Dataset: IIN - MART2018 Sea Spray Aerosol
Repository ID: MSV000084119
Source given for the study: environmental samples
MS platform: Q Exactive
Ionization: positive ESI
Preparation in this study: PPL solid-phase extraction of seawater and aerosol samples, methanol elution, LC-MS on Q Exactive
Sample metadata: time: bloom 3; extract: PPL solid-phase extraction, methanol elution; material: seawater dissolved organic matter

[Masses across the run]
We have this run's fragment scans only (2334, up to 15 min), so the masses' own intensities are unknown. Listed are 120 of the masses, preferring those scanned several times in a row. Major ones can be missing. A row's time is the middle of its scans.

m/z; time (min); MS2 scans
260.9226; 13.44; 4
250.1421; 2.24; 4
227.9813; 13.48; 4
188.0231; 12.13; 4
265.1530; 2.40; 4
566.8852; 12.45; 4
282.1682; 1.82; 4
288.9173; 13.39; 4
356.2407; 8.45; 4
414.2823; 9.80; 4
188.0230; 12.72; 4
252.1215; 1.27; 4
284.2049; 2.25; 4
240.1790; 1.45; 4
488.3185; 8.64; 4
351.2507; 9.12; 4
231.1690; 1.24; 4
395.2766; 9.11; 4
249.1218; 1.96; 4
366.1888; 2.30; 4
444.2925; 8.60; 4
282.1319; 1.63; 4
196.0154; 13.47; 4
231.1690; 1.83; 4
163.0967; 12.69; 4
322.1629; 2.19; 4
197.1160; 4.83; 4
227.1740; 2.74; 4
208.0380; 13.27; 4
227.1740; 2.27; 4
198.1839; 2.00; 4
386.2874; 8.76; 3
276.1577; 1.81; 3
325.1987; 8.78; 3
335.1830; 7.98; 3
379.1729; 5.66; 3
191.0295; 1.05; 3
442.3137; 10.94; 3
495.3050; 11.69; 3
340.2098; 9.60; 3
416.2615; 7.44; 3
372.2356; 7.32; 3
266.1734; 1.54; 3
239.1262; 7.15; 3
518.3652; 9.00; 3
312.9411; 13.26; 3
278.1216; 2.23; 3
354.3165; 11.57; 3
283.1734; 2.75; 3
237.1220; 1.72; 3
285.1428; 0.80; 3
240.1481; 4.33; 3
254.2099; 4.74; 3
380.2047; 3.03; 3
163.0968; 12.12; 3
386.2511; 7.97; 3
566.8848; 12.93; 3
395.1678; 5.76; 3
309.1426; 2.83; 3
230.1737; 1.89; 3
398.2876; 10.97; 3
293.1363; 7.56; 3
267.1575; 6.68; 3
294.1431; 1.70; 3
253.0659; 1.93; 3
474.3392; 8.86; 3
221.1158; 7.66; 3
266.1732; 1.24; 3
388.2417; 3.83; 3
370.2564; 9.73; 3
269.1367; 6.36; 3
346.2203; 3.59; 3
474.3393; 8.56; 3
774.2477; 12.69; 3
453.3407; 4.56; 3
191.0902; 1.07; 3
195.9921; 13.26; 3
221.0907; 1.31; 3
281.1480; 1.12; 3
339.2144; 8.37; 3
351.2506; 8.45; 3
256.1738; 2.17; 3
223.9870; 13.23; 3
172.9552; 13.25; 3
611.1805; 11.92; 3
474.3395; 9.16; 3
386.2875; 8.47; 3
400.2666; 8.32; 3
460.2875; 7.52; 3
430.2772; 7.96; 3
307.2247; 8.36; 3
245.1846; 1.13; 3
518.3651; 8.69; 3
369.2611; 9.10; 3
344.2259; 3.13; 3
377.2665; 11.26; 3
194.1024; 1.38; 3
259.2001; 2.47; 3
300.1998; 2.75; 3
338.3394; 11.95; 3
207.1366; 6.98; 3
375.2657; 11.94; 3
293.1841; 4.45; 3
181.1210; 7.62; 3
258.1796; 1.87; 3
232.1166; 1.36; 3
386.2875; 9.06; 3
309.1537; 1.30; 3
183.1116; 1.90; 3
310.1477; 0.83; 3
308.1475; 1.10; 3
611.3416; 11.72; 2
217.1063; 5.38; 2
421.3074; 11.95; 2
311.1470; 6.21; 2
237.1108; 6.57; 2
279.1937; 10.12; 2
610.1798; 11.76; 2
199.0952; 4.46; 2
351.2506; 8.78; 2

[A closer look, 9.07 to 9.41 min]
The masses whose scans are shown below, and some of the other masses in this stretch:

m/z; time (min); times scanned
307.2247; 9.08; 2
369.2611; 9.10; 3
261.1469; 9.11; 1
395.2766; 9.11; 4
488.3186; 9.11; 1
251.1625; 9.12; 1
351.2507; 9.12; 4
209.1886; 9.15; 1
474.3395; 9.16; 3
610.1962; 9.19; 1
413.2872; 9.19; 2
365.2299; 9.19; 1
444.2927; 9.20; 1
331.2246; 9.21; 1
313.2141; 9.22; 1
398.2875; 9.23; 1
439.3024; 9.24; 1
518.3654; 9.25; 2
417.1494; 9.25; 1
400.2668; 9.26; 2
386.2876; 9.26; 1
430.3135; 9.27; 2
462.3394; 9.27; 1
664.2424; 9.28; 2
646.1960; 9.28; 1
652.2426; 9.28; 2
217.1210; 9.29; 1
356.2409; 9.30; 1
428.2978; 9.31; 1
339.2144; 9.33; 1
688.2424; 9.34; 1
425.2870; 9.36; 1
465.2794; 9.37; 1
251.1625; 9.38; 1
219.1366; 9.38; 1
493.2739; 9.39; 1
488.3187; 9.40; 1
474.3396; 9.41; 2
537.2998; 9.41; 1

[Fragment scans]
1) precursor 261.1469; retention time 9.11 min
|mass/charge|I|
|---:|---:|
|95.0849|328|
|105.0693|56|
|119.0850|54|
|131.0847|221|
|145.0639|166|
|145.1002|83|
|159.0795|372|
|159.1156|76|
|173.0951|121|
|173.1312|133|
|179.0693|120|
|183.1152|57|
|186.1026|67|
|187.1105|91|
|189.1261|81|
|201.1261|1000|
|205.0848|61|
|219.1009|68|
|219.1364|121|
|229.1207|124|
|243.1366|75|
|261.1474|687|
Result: Composition C16H21O3+; not identified further. (p = 1.00).
Assigned peaks: 261.1474 = precursor; 243.1366 = C16H19O2+ loss of H2O; 229.1207 = C15H17O2+ loss of CH4O; 219.1364 = C14H19O2+ loss of C2H2O; 219.1009 = C13H15O3+ loss of C3H6; 205.0848 = C12H13O3+ loss of C4H8; 201.1261 = C14H17O+ loss of C2H4O2; 189.1261 = C13H17O+ loss of C3H4O2; 187.1105 = C13H15O+ loss of C3H6O2; 183.1152 = C14H15+ loss of C2H6O3; 179.0693 = C10H11O3+ loss of C6H10; 173.1312 = C13H17+ loss of C3H4O3; 173.0951 = C12H13O+ loss of C4H8O2; 159.1156 = C12H15+; 159.0795 = C11H11O+; 145.1002 = C11H13+; 145.0639 = C10H9O+; 131.0847 = C10H11+; 119.0850 = C9H11+; 105.0693 = C8H9+; 95.0849 = C7H11+

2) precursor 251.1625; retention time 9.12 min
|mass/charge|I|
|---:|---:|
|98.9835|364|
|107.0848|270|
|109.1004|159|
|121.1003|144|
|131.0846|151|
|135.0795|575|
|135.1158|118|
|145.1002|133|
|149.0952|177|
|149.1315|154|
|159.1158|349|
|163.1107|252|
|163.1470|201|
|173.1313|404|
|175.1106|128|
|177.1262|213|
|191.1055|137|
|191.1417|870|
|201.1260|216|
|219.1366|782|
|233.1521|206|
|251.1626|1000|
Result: Likely formula C15H22O3 ([M+H]+, ion C15H23O3+). (p = 0.96).
Assigned peaks: 251.1626 = precursor; 233.1521 = C15H21O2+ loss of H2O; 219.1366 = C14H19O2+ loss of CH4O; 201.1260 = C14H17O+; 191.1417 = C13H19O+ loss of C2H4O2; 191.1055 = C12H15O2+ loss of C3H8O; 177.1262 = C12H17O+ loss of C3H6O2; 175.1106 = C12H15O+ loss of C3H8O2; 173.1313 = C13H17+ loss of C2H6O3; 163.1470 = C12H19+ loss of C3H4O3; 163.1107 = C11H15O+ loss of C4H8O2; 159.1158 = C12H15+ loss of C3H8O3; 149.1315 = C11H17+; 149.0952 = C10H13O+; 145.1002 = C11H13+; 135.1158 = C10H15+; 135.0795 = C9H11O+; 131.0846 = C10H11+; 121.1003 = C9H13+; 109.1004 = C8H13+; 107.0848 = C8H11+

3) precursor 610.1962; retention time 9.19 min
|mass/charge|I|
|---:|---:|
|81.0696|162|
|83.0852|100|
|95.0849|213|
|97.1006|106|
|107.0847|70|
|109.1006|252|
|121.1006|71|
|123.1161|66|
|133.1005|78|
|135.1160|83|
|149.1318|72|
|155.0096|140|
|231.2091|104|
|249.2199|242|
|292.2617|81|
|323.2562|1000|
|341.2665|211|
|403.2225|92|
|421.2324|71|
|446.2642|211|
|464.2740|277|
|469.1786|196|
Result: Precursor loses C2H8NO4P to 469.1786. Low-mass fragments fit 149.1318 C11H17+, 135.1160 C10H15+, 133.1005 C10H13+, 123.1161 C9H15+, 121.1006 C9H13+, 109.1006 C8H13+, 107.0847 C8H11+, 97.1006 C7H13+, 95.0849 C7H11+, 83.0852 C6H11+, 81.0696 C6H9+. No confident formula. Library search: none.

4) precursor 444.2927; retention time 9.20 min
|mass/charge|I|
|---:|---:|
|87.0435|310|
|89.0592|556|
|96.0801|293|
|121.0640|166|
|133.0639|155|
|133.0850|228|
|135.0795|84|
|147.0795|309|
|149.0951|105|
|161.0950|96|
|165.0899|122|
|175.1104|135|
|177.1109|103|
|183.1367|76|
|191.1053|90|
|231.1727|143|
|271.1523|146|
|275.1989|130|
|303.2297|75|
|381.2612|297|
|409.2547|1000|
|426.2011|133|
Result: Composition C23H42NO7+; not identified further. (p = 0.97).
Assigned peaks: 409.2547 = C23H37O6+ loss of H2O + NH3; 381.2612 = C22H37O5+ loss of CH5NO2; 303.2297 = C20H31O2+; 271.1523 = C14H23O5+; 231.1727 = C16H23O+; 191.1053 = C12H15O2+; 183.1367 = C11H19O2+; 177.1109 = C8H17O4+; 175.1104 = C12H15O+; 165.0899 = C10H13O2+; 161.0950 = C11H13O+; 149.0951 = C10H13O+; 147.0795 = C10H11O+; 135.0795 = C9H11O+; 133.0850 = C6H13O3+; 133.0639 = C9H9O+; 121.0640 = C8H9O+; 89.0592 = C4H9O2+; 87.0435 = C4H7O2+

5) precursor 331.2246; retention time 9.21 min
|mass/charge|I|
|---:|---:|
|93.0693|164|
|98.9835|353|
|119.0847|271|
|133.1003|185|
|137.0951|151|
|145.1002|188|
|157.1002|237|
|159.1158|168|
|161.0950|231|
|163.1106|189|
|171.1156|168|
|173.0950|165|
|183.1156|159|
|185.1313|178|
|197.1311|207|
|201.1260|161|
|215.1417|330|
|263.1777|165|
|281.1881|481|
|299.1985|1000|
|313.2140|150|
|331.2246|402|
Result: Composition C21H31O3+; not identified further. (p = 1.00).
Assigned peaks: 331.2246 = precursor; 313.2140 = C21H29O2+ loss of H2O; 299.1985 = C20H27O2+ loss of CH4O; 281.1881 = C20H25O+; 263.1777 = C20H23+; 215.1417 = C15H19O+; 201.1260 = C14H17O+; 197.1311 = C15H17+; 185.1313 = C14H17+; 183.1156 = C14H15+; 173.0950 = C12H13O+; 171.1156 = C13H15+; 163.1106 = C11H15O+; 161.0950 = C11H13O+; 159.1158 = C12H15+; 157.1002 = C12H13+; 145.1002 = C11H13+; 137.0951 = C9H13O+; 133.1003 = C10H13+; 119.0847 = C9H11+; 93.0693 = C7H9+

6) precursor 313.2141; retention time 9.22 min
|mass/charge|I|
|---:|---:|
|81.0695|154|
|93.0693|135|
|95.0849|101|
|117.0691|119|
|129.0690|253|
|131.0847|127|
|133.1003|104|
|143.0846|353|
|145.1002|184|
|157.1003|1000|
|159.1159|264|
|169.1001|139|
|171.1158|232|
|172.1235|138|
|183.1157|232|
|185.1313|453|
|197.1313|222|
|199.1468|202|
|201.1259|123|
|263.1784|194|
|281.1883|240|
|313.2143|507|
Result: Composition C21H29O2+; not identified further. (p = 1.00).
Assigned peaks: 313.2143 = precursor; 281.1883 = C20H25O+ loss of CH4O; 263.1784 = C20H23+; 201.1259 = C14H17O+; 199.1468 = C15H19+; 197.1313 = C15H17+; 185.1313 = C14H17+; 183.1157 = C14H15+; 172.1235 = C13H16+•; 171.1158 = C13H15+; 169.1001 = C13H13+; 159.1159 = C12H15+; 157.1003 = C12H13+; 145.1002 = C11H13+; 143.0846 = C11H11+; 133.1003 = C10H13+; 131.0847 = C10H11+; 129.0690 = C10H9+; 117.0691 = C9H9+; 95.0849 = C7H11+; 93.0693 = C7H9+; 81.0695 = C6H9+

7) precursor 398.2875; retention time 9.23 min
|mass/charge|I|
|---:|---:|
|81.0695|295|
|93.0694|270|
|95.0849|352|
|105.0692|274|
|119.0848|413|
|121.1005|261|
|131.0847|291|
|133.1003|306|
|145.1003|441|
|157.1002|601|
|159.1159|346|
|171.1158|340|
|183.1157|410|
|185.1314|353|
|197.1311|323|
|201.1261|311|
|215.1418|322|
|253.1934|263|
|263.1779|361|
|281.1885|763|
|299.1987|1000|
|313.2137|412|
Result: Ion formula probably C22H40NO5+. (p = 0.87).
Assigned peaks: 313.2137 = C21H29O2+; 299.1987 = C20H27O2+; 281.1885 = C20H25O+; 253.1934 = C19H25+; 215.1418 = C15H19O+; 201.1261 = C14H17O+; 197.1311 = C15H17+; 185.1314 = C14H17+; 183.1157 = C14H15+; 171.1158 = C13H15+; 159.1159 = C12H15+; 157.1002 = C12H13+; 145.1003 = C11H13+; 133.1003 = C10H13+; 131.0847 = C10H11+; 121.1005 = C9H13+; 119.0848 = C9H11+; 105.0692 = C8H9+; 95.0849 = C7H11+; 93.0694 = C7H9+; 81.0695 = C6H9+

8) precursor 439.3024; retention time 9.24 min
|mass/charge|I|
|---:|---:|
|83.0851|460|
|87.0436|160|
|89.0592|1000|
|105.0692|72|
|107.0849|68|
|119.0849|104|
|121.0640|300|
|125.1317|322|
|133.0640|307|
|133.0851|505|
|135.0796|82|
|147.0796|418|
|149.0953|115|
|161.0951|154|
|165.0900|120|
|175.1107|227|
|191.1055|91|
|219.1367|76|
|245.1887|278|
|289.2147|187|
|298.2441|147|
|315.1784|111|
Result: Likely formula C25H42O6 ([M+H]+, ion C25H43O6+). (p = 0.99).
Assigned peaks: 315.1784 = C16H27O6+; 289.2147 = C19H29O2+; 245.1887 = C17H25O+; 219.1367 = C14H19O2+; 191.1055 = C12H15O2+; 175.1107 = C12H15O+; 165.0900 = C10H13O2+; 161.0951 = C11H13O+; 149.0953 = C10H13O+; 147.0796 = C10H11O+; 135.0796 = C9H11O+; 133.0640 = C9H9O+; 125.1317 = C9H17+; 121.0640 = C8H9O+; 119.0849 = C9H11+; 107.0849 = C8H11+; 105.0692 = C8H9+; 87.0436 = C4H7O2+; 83.0851 = C6H11+

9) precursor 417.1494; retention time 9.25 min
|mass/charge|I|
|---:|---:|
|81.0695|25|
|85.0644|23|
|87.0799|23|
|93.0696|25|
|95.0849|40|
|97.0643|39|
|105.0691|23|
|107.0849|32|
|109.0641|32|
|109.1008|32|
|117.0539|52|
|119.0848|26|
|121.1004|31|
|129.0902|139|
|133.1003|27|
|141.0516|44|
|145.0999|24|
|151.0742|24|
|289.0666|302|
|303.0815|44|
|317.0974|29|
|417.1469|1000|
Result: Likely formula C20H26O8 ([M+Na]+, ion C20H26NaO8+). (p = 0.96).
Assigned peaks: 417.1469 = precursor; 317.0974 = C15H18NaO6+; 303.0815 = C14H16NaO6+; 289.0666 = C13H14NaO6+; 151.0742 = C9H11O2+; 145.0999 = C11H13+; 141.0516 = C5H10NaO3+; 133.1003 = C10H13+; 129.0902 = C7H13O2+; 121.1004 = C9H13+; 119.0848 = C9H11+; 117.0539 = C5H9O3+; 109.1008 = C8H13+; 109.0641 = C7H9O+; 107.0849 = C8H11+; 105.0691 = C8H9+; 97.0643 = C6H9O+; 95.0849 = C7H11+; 93.0696 = C7H9+; 87.0799 = C5H11O+; 85.0644 = C5H9O+; 81.0695 = C6H9+

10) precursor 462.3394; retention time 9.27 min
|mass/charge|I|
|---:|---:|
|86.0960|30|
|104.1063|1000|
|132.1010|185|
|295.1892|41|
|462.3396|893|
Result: Composition C24H48NO7+; not identified further. (p = 0.90).
Assigned peaks: 462.3396 = precursor; 132.1010 = C6H14NO2+; 104.1063 = C5H14NO+

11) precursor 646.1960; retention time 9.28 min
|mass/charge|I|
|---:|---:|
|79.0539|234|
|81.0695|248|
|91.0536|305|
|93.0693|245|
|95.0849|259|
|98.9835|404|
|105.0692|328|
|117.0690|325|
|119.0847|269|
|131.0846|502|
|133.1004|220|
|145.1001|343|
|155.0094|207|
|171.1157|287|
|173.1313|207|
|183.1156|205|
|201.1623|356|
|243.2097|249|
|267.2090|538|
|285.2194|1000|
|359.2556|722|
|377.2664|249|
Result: Low-mass fragments fit 173.1313 C13H17+, 171.1157 C13H15+, 145.1001 C11H13+, 133.1004 C10H13+, 131.0846 C10H11+, 119.0847 C9H11+, 117.0690 C9H9+, 105.0692 C8H9+, 95.0849 C7H11+, 93.0693 C7H9+, 91.0536 C7H7+, 81.0695 C6H9+, 79.0539 C6H7+. No confident formula. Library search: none.

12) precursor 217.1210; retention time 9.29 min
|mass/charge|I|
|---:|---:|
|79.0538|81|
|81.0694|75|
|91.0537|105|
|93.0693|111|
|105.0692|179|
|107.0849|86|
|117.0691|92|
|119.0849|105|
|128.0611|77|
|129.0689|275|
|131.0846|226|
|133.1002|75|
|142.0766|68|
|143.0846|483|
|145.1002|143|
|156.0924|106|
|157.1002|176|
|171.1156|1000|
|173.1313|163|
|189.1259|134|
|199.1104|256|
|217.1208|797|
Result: Composition C14H17O2+; not identified further. (p = 1.00).
Assigned peaks: 217.1208 = precursor; 199.1104 = C14H15O+ loss of H2O; 189.1259 = C13H17O+ loss of CO; 173.1313 = C13H17+ loss of CO2; 171.1156 = C13H15+ loss of CH2O2; 157.1002 = C12H13+ loss of C2H4O2; 156.0924 = C12H12+•; 145.1002 = C11H13+ loss of C3H4O2; 143.0846 = C11H11+ loss of C3H6O2; 133.1002 = C10H13+ loss of C4H4O2; 131.0846 = C10H11+ loss of C4H6O2; 129.0689 = C10H9+ loss of C4H8O2; 119.0849 = C9H11+ loss of C5H6O2; 117.0691 = C9H9+; 107.0849 = C8H11+; 105.0692 = C8H9+; 93.0693 = C7H9+; 91.0537 = C7H7+; 81.0694 = C6H9+; 79.0538 = C6H7+

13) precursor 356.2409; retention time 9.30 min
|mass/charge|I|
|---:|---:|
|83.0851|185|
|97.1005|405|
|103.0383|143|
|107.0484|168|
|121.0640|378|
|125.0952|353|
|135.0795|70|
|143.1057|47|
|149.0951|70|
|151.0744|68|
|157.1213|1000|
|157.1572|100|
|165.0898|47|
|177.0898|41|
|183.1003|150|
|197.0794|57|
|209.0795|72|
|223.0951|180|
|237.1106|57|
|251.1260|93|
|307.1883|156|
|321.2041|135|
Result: Likely formula C19H30O5 ([M+NH4]+, ion C19H34NO5+). (p = 0.92).
Assigned peaks: 321.2041 = C19H29O4+ loss of H2O + NH3; 307.1883 = C18H27O4+; 197.0794 = C10H13O4+; 183.1003 = C10H15O3+; 177.0898 = C11H13O2+; 165.0898 = C10H13O2+; 157.1572 = C10H21O+; 157.1213 = C9H17O2+; 151.0744 = C9H11O2+; 149.0951 = C10H13O+; 143.1057 = C8H15O2+; 135.0795 = C9H11O+; 125.0952 = C8H13O+; 121.0640 = C8H9O+; 107.0484 = C7H7O+; 103.0383 = C4H7O3+; 97.1005 = C7H13+; 83.0851 = C6H11+

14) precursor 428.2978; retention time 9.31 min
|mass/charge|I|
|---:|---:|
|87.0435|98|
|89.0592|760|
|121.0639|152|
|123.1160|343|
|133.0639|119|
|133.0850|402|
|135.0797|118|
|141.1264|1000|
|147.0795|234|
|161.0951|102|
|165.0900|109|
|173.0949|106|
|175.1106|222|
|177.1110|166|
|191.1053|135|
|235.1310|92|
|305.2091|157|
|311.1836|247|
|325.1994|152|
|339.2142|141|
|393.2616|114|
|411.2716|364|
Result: Likely formula C23H38O6 ([M+NH4]+, ion C23H42NO6+). (p = 0.99).
Assigned peaks: 411.2716 = C23H39O6+ loss of NH3; 393.2616 = C23H37O5+ loss of H2O + NH3; 339.2142 = C19H31O5+ loss of C4H11NO; 325.1994 = C18H29O5+; 311.1836 = C17H27O5+; 235.1310 = C14H19O3+; 191.1053 = C12H15O2+; 175.1106 = C12H15O+; 173.0949 = C12H13O+; 165.0900 = C10H13O2+; 161.0951 = C11H13O+; 147.0795 = C10H11O+; 141.1264 = C9H17O+; 135.0797 = C9H11O+; 133.0639 = C9H9O+; 123.1160 = C9H15+; 121.0639 = C8H9O+; 87.0435 = C4H7O2+

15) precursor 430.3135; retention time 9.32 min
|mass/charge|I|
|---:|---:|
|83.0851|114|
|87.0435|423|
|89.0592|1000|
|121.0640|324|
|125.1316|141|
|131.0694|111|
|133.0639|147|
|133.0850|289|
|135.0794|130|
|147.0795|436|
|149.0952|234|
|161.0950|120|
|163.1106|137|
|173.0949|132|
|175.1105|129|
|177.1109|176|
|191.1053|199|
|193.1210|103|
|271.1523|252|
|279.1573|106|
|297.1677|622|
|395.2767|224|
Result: Likely formula C23H40O6 ([M+NH4]+, ion C23H44NO6+). (p = 0.99).
Assigned peaks: 395.2767 = C23H39O5+ loss of H2O + NH3; 271.1523 = C14H23O5+; 193.1210 = C12H17O2+; 191.1053 = C12H15O2+; 175.1105 = C12H15O+; 173.0949 = C12H13O+; 163.1106 = C11H15O+; 161.0950 = C11H13O+; 149.0952 = C10H13O+; 147.0795 = C10H11O+; 135.0794 = C9H11O+; 133.0639 = C9H9O+; 131.0694 = C6H11O3+; 125.1316 = C9H17+; 121.0640 = C8H9O+; 87.0435 = C4H7O2+; 83.0851 = C6H11+

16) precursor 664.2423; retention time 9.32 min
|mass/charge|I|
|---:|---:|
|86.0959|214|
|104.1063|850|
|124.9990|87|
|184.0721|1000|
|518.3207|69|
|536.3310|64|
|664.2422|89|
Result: Low-mass fragments fit 104.1063 C5H14NO+, 86.0959 C5H12N+. No confident formula. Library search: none.

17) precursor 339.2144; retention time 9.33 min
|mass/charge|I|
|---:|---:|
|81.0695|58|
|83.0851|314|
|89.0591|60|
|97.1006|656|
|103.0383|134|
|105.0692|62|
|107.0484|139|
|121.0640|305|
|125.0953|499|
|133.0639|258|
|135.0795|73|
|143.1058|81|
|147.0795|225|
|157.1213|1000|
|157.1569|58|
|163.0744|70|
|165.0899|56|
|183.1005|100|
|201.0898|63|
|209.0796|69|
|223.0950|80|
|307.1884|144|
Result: Elutes with scan 13, and the two masses fit one molecule, C19H30O5, as [M+NH4]+ there and [M+H]+ here. The ion is then C19H31O5+.
Assigned peaks: 307.1884 = C18H27O4+ loss of CH4O; 223.0950 = C12H15O4+; 209.0796 = C11H13O4+; 183.1005 = C10H15O3+; 165.0899 = C10H13O2+; 163.0744 = C10H11O2+; 157.1569 = C10H21O+; 157.1213 = C9H17O2+; 147.0795 = C10H11O+; 143.1058 = C8H15O2+; 135.0795 = C9H11O+; 133.0639 = C9H9O+; 125.0953 = C8H13O+; 121.0640 = C8H9O+; 107.0484 = C7H7O+; 105.0692 = C8H9+; 103.0383 = C4H7O3+; 97.1006 = C7H13+; 83.0851 = C6H11+; 81.0695 = C6H9+

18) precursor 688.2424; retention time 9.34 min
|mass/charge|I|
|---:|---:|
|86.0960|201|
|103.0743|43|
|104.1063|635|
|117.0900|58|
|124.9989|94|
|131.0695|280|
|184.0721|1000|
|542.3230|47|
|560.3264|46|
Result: Low-mass fragments fit 131.0695 C6H11O3+, 117.0900 C6H13O2+, 104.1063 C5H14NO+, 86.0960 C5H12N+. Candidate ion formulas, none certain: C34H39N3NaO11+, score 0.48. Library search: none.

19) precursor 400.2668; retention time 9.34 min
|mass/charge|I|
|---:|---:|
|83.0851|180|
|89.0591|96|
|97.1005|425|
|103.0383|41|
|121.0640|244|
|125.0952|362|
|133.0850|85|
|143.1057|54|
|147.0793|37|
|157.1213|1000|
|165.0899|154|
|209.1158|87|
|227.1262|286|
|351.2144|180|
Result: Likely formula C21H34O6 ([M+NH4]+, ion C21H38NO6+). (p = 0.98).
Assigned peaks: 351.2144 = C20H31O5+; 227.1262 = C12H19O4+; 209.1158 = C12H17O3+; 165.0899 = C10H13O2+; 157.1213 = C9H17O2+; 143.1057 = C8H15O2+; 125.0952 = C8H13O+; 121.0640 = C8H9O+; 103.0383 = C4H7O3+; 97.1005 = C7H13+; 83.0851 = C6H11+

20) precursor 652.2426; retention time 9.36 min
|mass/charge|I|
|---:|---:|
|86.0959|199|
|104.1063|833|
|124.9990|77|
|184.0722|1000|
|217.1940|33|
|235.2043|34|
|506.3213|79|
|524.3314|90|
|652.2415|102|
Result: Low-mass fragments fit 104.1063 C5H14NO+, 86.0959 C5H12N+. No confident formula. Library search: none.

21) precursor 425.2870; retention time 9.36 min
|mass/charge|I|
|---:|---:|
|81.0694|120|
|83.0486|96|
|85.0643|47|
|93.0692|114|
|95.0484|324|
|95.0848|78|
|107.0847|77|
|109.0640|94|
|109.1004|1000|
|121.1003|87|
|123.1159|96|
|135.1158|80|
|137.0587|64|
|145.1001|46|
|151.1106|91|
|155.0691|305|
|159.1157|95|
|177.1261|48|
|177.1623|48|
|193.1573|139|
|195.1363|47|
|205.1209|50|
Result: Composition C24H41O6+; not identified further. (p = 1.00).
Assigned peaks: 205.1209 = C13H17O2+; 195.1363 = C12H19O2+; 193.1573 = C13H21O+; 177.1623 = C13H21+; 177.1261 = C12H17O+; 159.1157 = C12H15+; 155.0691 = C8H11O3+; 151.1106 = C10H15O+; 145.1001 = C11H13+; 137.0587 = C8H9O2+; 135.1158 = C10H15+; 123.1159 = C9H15+; 121.1003 = C9H13+; 109.1004 = C8H13+; 109.0640 = C7H9O+; 107.0847 = C8H11+; 95.0848 = C7H11+; 95.0484 = C6H7O+; 93.0692 = C7H9+; 85.0643 = C5H9O+; 83.0486 = C5H7O+; 81.0694 = C6H9+

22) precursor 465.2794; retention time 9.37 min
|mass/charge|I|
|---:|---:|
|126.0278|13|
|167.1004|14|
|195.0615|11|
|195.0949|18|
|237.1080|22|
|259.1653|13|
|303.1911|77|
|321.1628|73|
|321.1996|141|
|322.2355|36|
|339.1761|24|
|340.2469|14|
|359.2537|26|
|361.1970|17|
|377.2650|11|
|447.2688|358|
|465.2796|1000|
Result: Likely formula C24H42O7 ([M+Na]+, ion C24H42NaO7+). (p = 0.97).
Assigned peaks: 465.2796 = precursor; 447.2688 = C24H40NaO6+ loss of H2O; 361.1970 = C19H30NaO5+; 359.2537 = C21H36NaO3+; 339.1761 = C16H28NaO6+; 303.1911 = C17H28NaO3+; 237.1080 = C11H18NaO4+

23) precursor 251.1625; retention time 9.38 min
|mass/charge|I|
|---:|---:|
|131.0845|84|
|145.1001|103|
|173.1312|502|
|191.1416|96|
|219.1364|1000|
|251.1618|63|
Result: Likely formula C15H22O3 ([M+H]+, ion C15H23O3+). (p = 0.96).
Assigned peaks: 251.1618 = precursor; 219.1364 = C14H19O2+ loss of CH4O; 191.1416 = C13H19O+ loss of C2H4O2; 173.1312 = C13H17+ loss of C2H6O3; 145.1001 = C11H13+; 131.0845 = C10H11+
Candidates for C15H22O3 [M+H]+, with the chance of each: C=C1C2CCC(C)(C)C1CCC(=O)C2C(=O)OC 0.06; 3-(2-adamantyl)-2-(methoxymethyl)prop-2-enoic acid, COCC(=CC1C2CC3CC(C2)CC1C3)C(=O)O 0.04; not listed 0.90

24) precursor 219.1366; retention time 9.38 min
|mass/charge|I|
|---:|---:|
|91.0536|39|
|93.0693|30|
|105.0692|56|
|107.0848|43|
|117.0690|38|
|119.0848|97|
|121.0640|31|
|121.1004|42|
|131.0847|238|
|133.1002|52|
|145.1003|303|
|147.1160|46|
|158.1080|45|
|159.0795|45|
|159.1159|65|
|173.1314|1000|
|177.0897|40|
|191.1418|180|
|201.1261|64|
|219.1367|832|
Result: Composition C14H19O2+; not identified further. (p = 1.00).
Assigned peaks: 219.1367 = precursor; 201.1261 = C14H17O+ loss of H2O; 191.1418 = C13H19O+ loss of CO; 173.1314 = C13H17+ loss of CH2O2; 159.1159 = C12H15+ loss of C2H4O2; 159.0795 = C11H11O+ loss of C3H8O; 147.1160 = C11H15+ loss of C3H4O2; 145.1003 = C11H13+ loss of C3H6O2; 133.1002 = C10H13+ loss of C4H6O2; 131.0847 = C10H11+ loss of C4H8O2; 121.1004 = C9H13+ loss of C5H6O2; 119.0848 = C9H11+; 107.0848 = C8H11+; 105.0692 = C8H9+

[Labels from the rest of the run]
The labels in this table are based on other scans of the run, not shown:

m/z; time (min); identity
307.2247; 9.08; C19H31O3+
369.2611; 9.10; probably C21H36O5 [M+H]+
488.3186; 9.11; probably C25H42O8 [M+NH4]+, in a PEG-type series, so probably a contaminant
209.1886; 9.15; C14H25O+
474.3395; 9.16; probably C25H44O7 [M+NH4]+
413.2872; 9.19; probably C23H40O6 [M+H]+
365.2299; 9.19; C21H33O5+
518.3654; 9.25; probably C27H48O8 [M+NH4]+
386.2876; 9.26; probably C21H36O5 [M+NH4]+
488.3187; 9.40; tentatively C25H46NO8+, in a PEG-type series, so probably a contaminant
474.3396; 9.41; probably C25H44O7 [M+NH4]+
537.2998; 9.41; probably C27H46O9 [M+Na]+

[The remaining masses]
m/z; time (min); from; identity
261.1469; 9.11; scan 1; C16H21O3+
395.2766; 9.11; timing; probably [M+H-H2O]+ of the molecule that gives 413.2872 (C23H40O6)
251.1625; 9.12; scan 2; probably C15H22O3 [M+H]+
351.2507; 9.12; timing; probably [M+H-H2O]+ of the molecule that gives 369.2611 (C21H36O5)
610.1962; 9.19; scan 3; no label
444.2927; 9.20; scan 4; C23H42NO7+, in a PEG-type series, so probably a contaminant
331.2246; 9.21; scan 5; C21H31O3+
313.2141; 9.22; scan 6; C21H29O2+
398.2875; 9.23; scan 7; tentatively C22H40NO5+
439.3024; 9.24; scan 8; probably C25H42O6 [M+H]+
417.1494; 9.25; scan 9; probably C20H26O8 [M+Na]+
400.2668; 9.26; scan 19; probably C21H34O6 [M+NH4]+, in a PEG-type series, so probably a contaminant
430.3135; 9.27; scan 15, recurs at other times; probably C23H40O6 [M+NH4]+ (perhaps background, or a peak's tail)
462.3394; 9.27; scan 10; C24H48NO7+
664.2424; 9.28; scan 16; no label
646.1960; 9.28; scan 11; no label
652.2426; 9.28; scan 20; no label
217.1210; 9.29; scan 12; C14H17O2+
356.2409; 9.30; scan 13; probably C19H30O5 [M+NH4]+, in a PEG-type series, so probably a contaminant
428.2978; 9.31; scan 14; probably C23H38O6 [M+NH4]+
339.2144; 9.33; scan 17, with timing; probably [M+H]+ of the molecule that gives 356.2409 (C19H30O5), in a PEG-type series, so probably a contaminant
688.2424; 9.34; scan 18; no label
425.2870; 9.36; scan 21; C24H41O6+
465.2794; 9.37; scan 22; probably C24H42O7 [M+Na]+
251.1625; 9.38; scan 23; probably C15H22O3 [M+H]+
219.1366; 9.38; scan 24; C14H19O2+
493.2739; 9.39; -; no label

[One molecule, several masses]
- At 9.10 min, 2 masses probably come from one molecule, C21H36O5: 369.2611 [M+H]+ and 351.2507 [M+H-H2O]+.
- At 9.19 min, 2 masses probably come from one molecule, C23H40O6: 413.2872 [M+H]+ and 395.2766 [M+H-H2O]+.
- At 9.30 min, 2 masses probably come from one molecule, C19H30O5, in a PEG-type series, so probably a contaminant: 356.2409 [M+NH4]+ and 339.2144 [M+H]+.